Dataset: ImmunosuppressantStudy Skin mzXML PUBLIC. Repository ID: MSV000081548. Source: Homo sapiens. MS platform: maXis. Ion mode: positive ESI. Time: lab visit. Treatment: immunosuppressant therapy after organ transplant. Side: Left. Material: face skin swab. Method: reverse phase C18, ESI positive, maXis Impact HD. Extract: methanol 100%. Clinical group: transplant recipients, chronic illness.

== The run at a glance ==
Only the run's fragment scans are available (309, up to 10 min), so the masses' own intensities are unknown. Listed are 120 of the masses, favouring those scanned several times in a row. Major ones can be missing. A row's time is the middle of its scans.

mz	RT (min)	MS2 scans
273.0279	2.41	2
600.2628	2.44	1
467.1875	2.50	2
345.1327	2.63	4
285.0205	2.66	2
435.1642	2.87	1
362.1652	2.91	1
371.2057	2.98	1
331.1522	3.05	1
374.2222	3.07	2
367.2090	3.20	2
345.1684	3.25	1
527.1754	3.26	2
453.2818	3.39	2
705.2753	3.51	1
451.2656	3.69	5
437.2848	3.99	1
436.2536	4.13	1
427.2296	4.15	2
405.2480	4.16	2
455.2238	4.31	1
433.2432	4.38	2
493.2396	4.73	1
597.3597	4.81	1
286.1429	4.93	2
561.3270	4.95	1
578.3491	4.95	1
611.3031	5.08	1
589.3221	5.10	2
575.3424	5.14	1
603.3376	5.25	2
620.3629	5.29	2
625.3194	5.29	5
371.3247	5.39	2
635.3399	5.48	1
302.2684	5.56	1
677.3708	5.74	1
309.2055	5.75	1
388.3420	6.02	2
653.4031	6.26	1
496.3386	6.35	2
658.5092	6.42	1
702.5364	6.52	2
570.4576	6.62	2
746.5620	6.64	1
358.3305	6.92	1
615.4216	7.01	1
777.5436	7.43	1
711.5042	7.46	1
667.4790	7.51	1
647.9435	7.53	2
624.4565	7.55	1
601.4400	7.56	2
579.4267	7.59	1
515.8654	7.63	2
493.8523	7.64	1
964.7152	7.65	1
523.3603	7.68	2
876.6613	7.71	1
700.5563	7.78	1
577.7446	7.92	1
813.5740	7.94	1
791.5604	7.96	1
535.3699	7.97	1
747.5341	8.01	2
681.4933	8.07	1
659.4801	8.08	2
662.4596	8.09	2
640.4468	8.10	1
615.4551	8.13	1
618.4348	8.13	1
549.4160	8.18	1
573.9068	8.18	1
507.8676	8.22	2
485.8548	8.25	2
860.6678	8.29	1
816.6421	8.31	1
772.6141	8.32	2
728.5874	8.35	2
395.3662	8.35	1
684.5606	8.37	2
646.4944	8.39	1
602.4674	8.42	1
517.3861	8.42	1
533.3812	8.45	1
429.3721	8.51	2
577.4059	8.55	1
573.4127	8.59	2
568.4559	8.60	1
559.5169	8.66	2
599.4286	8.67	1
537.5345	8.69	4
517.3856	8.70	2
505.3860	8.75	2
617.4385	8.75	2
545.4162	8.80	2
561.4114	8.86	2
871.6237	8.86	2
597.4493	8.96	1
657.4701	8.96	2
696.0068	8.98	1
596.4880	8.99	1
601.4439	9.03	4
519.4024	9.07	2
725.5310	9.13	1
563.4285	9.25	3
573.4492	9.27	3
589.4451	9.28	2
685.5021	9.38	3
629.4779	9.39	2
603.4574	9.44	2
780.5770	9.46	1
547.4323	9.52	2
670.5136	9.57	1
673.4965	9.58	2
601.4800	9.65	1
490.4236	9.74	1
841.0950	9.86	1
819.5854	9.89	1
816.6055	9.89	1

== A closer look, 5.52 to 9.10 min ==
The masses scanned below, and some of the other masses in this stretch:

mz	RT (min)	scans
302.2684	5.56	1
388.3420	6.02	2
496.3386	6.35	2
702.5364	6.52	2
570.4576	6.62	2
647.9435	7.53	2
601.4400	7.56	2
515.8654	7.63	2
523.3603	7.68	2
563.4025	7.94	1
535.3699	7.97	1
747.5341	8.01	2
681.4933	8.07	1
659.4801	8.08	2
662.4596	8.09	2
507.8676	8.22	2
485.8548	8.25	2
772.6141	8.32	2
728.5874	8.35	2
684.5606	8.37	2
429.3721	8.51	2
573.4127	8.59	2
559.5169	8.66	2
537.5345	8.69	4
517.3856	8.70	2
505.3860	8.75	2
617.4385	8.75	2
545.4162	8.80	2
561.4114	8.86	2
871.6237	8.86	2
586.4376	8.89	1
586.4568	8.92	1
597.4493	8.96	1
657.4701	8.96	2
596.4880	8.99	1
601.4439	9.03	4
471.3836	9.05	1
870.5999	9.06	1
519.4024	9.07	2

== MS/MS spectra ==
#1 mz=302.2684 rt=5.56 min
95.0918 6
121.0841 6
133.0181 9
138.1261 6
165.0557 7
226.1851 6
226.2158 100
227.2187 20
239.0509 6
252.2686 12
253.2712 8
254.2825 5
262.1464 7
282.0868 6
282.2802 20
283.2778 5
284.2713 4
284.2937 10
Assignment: Ion C17H36NO3+, likely [M+H]+ of C17H35NO3; structure open.
Possible structures for C17H35NO3 [M+H]+ (probability): CCCCCCCCCCCC(=O)NCCOCCOC (in silico), p=7%; CCCCCCCCCCCC(=O)NCCOCC(C)O (in silico), p=3%; not listed, p=90%
Peaks: 226.2158: C14H28NO+ (C3H8O2 lost)

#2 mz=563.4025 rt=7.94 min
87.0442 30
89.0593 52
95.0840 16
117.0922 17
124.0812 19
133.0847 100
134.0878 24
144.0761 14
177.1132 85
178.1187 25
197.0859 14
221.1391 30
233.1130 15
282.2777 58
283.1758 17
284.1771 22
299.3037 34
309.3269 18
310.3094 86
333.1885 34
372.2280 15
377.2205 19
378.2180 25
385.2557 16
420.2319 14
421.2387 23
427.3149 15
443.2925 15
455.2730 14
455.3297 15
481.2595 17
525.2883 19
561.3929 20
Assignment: Low-mass fragments fit 144.0761 C5H10N3O2+, 89.0593 C4H9O2+, 87.0442 C4H7O2+.

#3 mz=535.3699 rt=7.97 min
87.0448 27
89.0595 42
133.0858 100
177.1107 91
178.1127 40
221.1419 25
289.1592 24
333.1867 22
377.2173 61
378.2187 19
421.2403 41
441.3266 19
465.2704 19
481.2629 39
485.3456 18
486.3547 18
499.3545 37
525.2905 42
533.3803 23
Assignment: Low-mass fragments fit 89.0595 C4H9O2+, 87.0448 C4H7O2+.

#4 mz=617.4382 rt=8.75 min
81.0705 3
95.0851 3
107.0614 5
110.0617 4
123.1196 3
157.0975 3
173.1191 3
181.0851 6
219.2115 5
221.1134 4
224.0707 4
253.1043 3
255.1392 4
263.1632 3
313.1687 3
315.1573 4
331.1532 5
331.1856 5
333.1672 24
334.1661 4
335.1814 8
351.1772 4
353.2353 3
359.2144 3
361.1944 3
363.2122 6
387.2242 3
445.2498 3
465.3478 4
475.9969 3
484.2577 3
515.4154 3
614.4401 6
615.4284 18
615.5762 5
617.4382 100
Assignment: Low-mass fragments fit 95.0851 C7H11+, 81.0705 C6H9+.

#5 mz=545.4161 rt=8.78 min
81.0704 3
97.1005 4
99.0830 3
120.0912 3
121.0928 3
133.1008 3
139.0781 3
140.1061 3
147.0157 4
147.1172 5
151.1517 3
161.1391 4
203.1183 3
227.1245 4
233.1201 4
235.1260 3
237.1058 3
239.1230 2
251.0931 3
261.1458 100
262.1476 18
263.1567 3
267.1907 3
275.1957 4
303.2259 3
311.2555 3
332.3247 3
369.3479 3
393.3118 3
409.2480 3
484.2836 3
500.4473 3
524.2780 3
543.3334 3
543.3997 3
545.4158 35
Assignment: Ion C32H58NaO5+, likely [M+Na]+ of C32H58O5; structure open. This scan alone may not settle the call.
Peaks: 545.4158: C32H58NaO5+ precursor; 261.1458: C14H22NaO3+; 227.1245: C10H20NaO4+; 147.1172: C11H15+

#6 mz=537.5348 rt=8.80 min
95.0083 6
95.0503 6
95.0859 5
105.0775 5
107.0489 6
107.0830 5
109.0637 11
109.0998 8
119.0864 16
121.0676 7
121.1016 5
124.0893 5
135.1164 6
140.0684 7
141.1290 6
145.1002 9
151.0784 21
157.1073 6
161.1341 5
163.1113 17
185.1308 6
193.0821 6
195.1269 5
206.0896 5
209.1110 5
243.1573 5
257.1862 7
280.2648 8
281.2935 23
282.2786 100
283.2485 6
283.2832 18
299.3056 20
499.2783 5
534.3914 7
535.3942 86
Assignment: Tentative composition C34H69N2O2+. Class: Fatty Acyls.
Possible structures for C34H68N2O2 [M+H]+ (probability): N-[2-(hexadecanoylamino)ethyl]hexadecanamide, CCCCCCCCCCCCCCCC(=O)NCCNC(=O)CCCCCCCCCCCCCCC, p=32%; not listed, p=68%
Peaks: 299.3056: C18H39N2O+; 282.2786: C18H36NO+; 281.2935: C18H37N2+; 280.2648: C18H34NO+; 163.1113: C11H15O+; 145.1002: C11H13+; 135.1164: C10H15+; 121.1016: C9H13+; 119.0864: C9H11+; 107.0489: C7H7O+; 95.0859: C7H11+

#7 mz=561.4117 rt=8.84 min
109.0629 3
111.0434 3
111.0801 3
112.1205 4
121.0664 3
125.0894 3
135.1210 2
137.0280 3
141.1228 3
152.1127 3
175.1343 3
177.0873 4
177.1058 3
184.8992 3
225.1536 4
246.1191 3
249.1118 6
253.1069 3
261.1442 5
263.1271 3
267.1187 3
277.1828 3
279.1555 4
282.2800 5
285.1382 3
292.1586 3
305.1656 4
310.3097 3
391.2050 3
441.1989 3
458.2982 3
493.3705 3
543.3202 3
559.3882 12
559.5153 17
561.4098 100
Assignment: Tentative composition C32H58NaO6+. Another ion of the same compound would help confirm this.

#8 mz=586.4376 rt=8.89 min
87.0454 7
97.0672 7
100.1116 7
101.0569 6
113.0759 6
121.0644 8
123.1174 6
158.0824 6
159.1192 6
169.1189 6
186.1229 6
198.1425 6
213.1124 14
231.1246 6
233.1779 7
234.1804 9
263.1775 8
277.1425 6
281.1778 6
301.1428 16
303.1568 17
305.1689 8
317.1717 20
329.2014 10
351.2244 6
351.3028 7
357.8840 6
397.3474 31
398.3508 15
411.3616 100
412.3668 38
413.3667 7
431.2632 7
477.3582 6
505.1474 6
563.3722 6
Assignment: Low-mass fragments fit 123.1174 C9H15+, 100.1116 C6H14N+.

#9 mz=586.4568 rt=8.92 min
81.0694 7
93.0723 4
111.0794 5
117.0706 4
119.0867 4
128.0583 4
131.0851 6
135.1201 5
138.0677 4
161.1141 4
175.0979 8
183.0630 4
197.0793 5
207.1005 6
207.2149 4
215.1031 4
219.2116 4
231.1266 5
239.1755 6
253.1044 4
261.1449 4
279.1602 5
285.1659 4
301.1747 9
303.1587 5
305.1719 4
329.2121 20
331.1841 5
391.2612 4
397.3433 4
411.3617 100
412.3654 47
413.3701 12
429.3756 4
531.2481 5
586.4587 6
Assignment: Low-mass fragments fit 131.0851 C10H11+, 81.0694 C6H9+.

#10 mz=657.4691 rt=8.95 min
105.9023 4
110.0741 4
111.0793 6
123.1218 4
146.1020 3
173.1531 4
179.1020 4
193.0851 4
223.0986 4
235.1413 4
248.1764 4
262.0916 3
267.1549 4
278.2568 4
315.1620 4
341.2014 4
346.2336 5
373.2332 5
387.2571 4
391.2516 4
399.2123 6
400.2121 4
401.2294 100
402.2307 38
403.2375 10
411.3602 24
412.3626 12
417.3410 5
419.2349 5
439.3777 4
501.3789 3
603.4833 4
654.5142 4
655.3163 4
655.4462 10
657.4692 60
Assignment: Ion C38H66NaO7+, likely [M+Na]+ of C38H66O7; structure open. This scan alone may not settle the call.
Peaks: 657.4692: C38H66NaO7+ precursor; 401.2294: C22H34NaO5+; 399.2123: C22H32NaO5+; 373.2332: C21H34NaO4+

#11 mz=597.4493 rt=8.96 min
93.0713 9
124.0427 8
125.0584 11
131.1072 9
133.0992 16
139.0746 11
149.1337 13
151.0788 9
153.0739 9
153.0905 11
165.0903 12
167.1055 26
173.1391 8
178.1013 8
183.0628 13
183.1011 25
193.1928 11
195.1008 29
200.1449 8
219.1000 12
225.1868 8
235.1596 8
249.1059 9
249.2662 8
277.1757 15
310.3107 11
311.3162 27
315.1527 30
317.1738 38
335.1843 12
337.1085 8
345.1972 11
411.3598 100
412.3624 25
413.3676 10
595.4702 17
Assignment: Low-mass fragments fit 173.1391 C7H17N4O+, 131.1072 C7H15O2+.

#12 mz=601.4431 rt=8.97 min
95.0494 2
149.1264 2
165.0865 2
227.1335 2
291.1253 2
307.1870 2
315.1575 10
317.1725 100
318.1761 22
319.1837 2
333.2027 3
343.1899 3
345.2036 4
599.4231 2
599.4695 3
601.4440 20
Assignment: Tentative composition C37H61O6+. This scan alone may not settle the call.

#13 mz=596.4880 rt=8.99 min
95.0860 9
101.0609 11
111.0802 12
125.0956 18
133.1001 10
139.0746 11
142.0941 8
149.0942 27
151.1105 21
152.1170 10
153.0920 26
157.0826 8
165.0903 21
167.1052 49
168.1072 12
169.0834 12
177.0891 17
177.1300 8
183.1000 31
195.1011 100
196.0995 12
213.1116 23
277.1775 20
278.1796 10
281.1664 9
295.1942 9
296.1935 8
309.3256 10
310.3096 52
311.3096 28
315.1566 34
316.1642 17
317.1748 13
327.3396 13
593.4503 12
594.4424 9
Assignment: Ion formula C35H66NO6+; adduct and structure open. This scan alone may not settle the call.

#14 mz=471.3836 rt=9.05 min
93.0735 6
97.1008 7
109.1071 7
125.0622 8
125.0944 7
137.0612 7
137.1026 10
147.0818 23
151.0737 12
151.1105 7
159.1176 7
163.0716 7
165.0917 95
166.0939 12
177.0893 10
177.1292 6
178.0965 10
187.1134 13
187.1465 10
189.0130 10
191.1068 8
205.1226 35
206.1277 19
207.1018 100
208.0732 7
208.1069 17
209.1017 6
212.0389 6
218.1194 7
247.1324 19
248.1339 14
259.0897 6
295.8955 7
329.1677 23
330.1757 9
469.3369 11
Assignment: Ion C31H51O3+, likely [M+H]+ of C31H50O3; structure open. Class: Prenol lipids.
Possible structures for C31H50O3 [M+H]+ (probability): CC(=O)Oc1c(C)c(C)c2c(c1C)CCC(C)(CCCC(C)CCCC(C)CCC=C(C)C)O2, p=19%; C=C(C)CCCC(C)CCCC(C)CCCC1(C)CCc2c(C)c(OC(C)=O)c(C)c(C)c2O1, p=17%; CCCCCCCCCCCCCC=CCC1(C)CCc2c(C)c(OC(C)=O)c(C)c(C)c2O1, p=4%; not listed, p=60%
Peaks: 247.1324: C15H19O3+; 207.1018: C12H15O3+; 205.1226: C13H17O2+; 191.1068: C12H15O2+; 165.0917: C10H13O2+; 159.1176: C12H15+; 97.1008: C7H13+

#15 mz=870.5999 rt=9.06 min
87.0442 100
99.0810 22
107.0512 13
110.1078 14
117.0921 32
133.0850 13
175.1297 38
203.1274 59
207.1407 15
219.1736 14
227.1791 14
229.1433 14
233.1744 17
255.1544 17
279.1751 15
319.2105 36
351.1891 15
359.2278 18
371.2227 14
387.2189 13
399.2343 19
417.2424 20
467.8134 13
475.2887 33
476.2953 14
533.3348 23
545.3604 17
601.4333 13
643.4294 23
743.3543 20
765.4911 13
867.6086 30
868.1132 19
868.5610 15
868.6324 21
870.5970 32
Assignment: Low-mass fragments fit 117.0921 C6H13O2+, 99.0810 C6H11O+, 87.0442 C4H7O2+.

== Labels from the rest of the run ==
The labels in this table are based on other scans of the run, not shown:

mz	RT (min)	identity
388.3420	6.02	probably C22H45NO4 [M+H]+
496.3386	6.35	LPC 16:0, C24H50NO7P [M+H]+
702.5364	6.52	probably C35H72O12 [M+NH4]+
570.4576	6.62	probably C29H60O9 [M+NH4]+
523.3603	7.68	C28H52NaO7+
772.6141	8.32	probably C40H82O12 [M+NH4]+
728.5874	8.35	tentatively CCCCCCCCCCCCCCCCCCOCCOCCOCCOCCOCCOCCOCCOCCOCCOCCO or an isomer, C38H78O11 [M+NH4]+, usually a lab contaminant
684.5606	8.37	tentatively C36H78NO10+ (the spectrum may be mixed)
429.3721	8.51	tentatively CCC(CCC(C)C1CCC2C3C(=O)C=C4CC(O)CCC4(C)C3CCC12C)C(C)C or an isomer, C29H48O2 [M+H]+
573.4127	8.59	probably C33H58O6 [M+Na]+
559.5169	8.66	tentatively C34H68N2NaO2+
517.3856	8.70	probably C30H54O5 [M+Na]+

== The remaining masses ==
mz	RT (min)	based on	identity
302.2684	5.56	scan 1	probably C17H35NO3 [M+H]+
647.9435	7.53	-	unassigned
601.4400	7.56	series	likely an ethoxylated polymer, one of a series 44.026 Da apart in neutral mass
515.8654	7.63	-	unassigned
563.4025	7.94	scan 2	unassigned
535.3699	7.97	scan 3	unassigned
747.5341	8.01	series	likely an ethoxylated polymer, one of a series 44.026 Da apart in neutral mass
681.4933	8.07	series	likely an ethoxylated polymer, one of a series 44.026 Da apart in neutral mass
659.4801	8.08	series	likely an ethoxylated polymer, one of a series 44.026 Da apart in neutral mass
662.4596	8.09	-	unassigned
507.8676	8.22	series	likely an ethoxylated polymer, one of a series 44.026 Da apart in neutral mass
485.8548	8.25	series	likely an ethoxylated polymer, one of a series 44.026 Da apart in neutral mass
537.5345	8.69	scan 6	tentatively C34H69N2O2+
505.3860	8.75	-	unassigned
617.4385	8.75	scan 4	unassigned
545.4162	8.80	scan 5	probably C32H58O5 [M+Na]+
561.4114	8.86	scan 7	tentatively C32H58NaO6+
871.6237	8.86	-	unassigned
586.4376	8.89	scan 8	unassigned
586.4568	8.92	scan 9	unassigned
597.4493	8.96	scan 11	unassigned
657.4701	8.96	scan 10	probably C38H66O7 [M+Na]+
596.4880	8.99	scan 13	probably C35H66NO6+
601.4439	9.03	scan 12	tentatively C37H61O6+
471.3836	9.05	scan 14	probably C31H50O3 [M+H]+
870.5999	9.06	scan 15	unassigned
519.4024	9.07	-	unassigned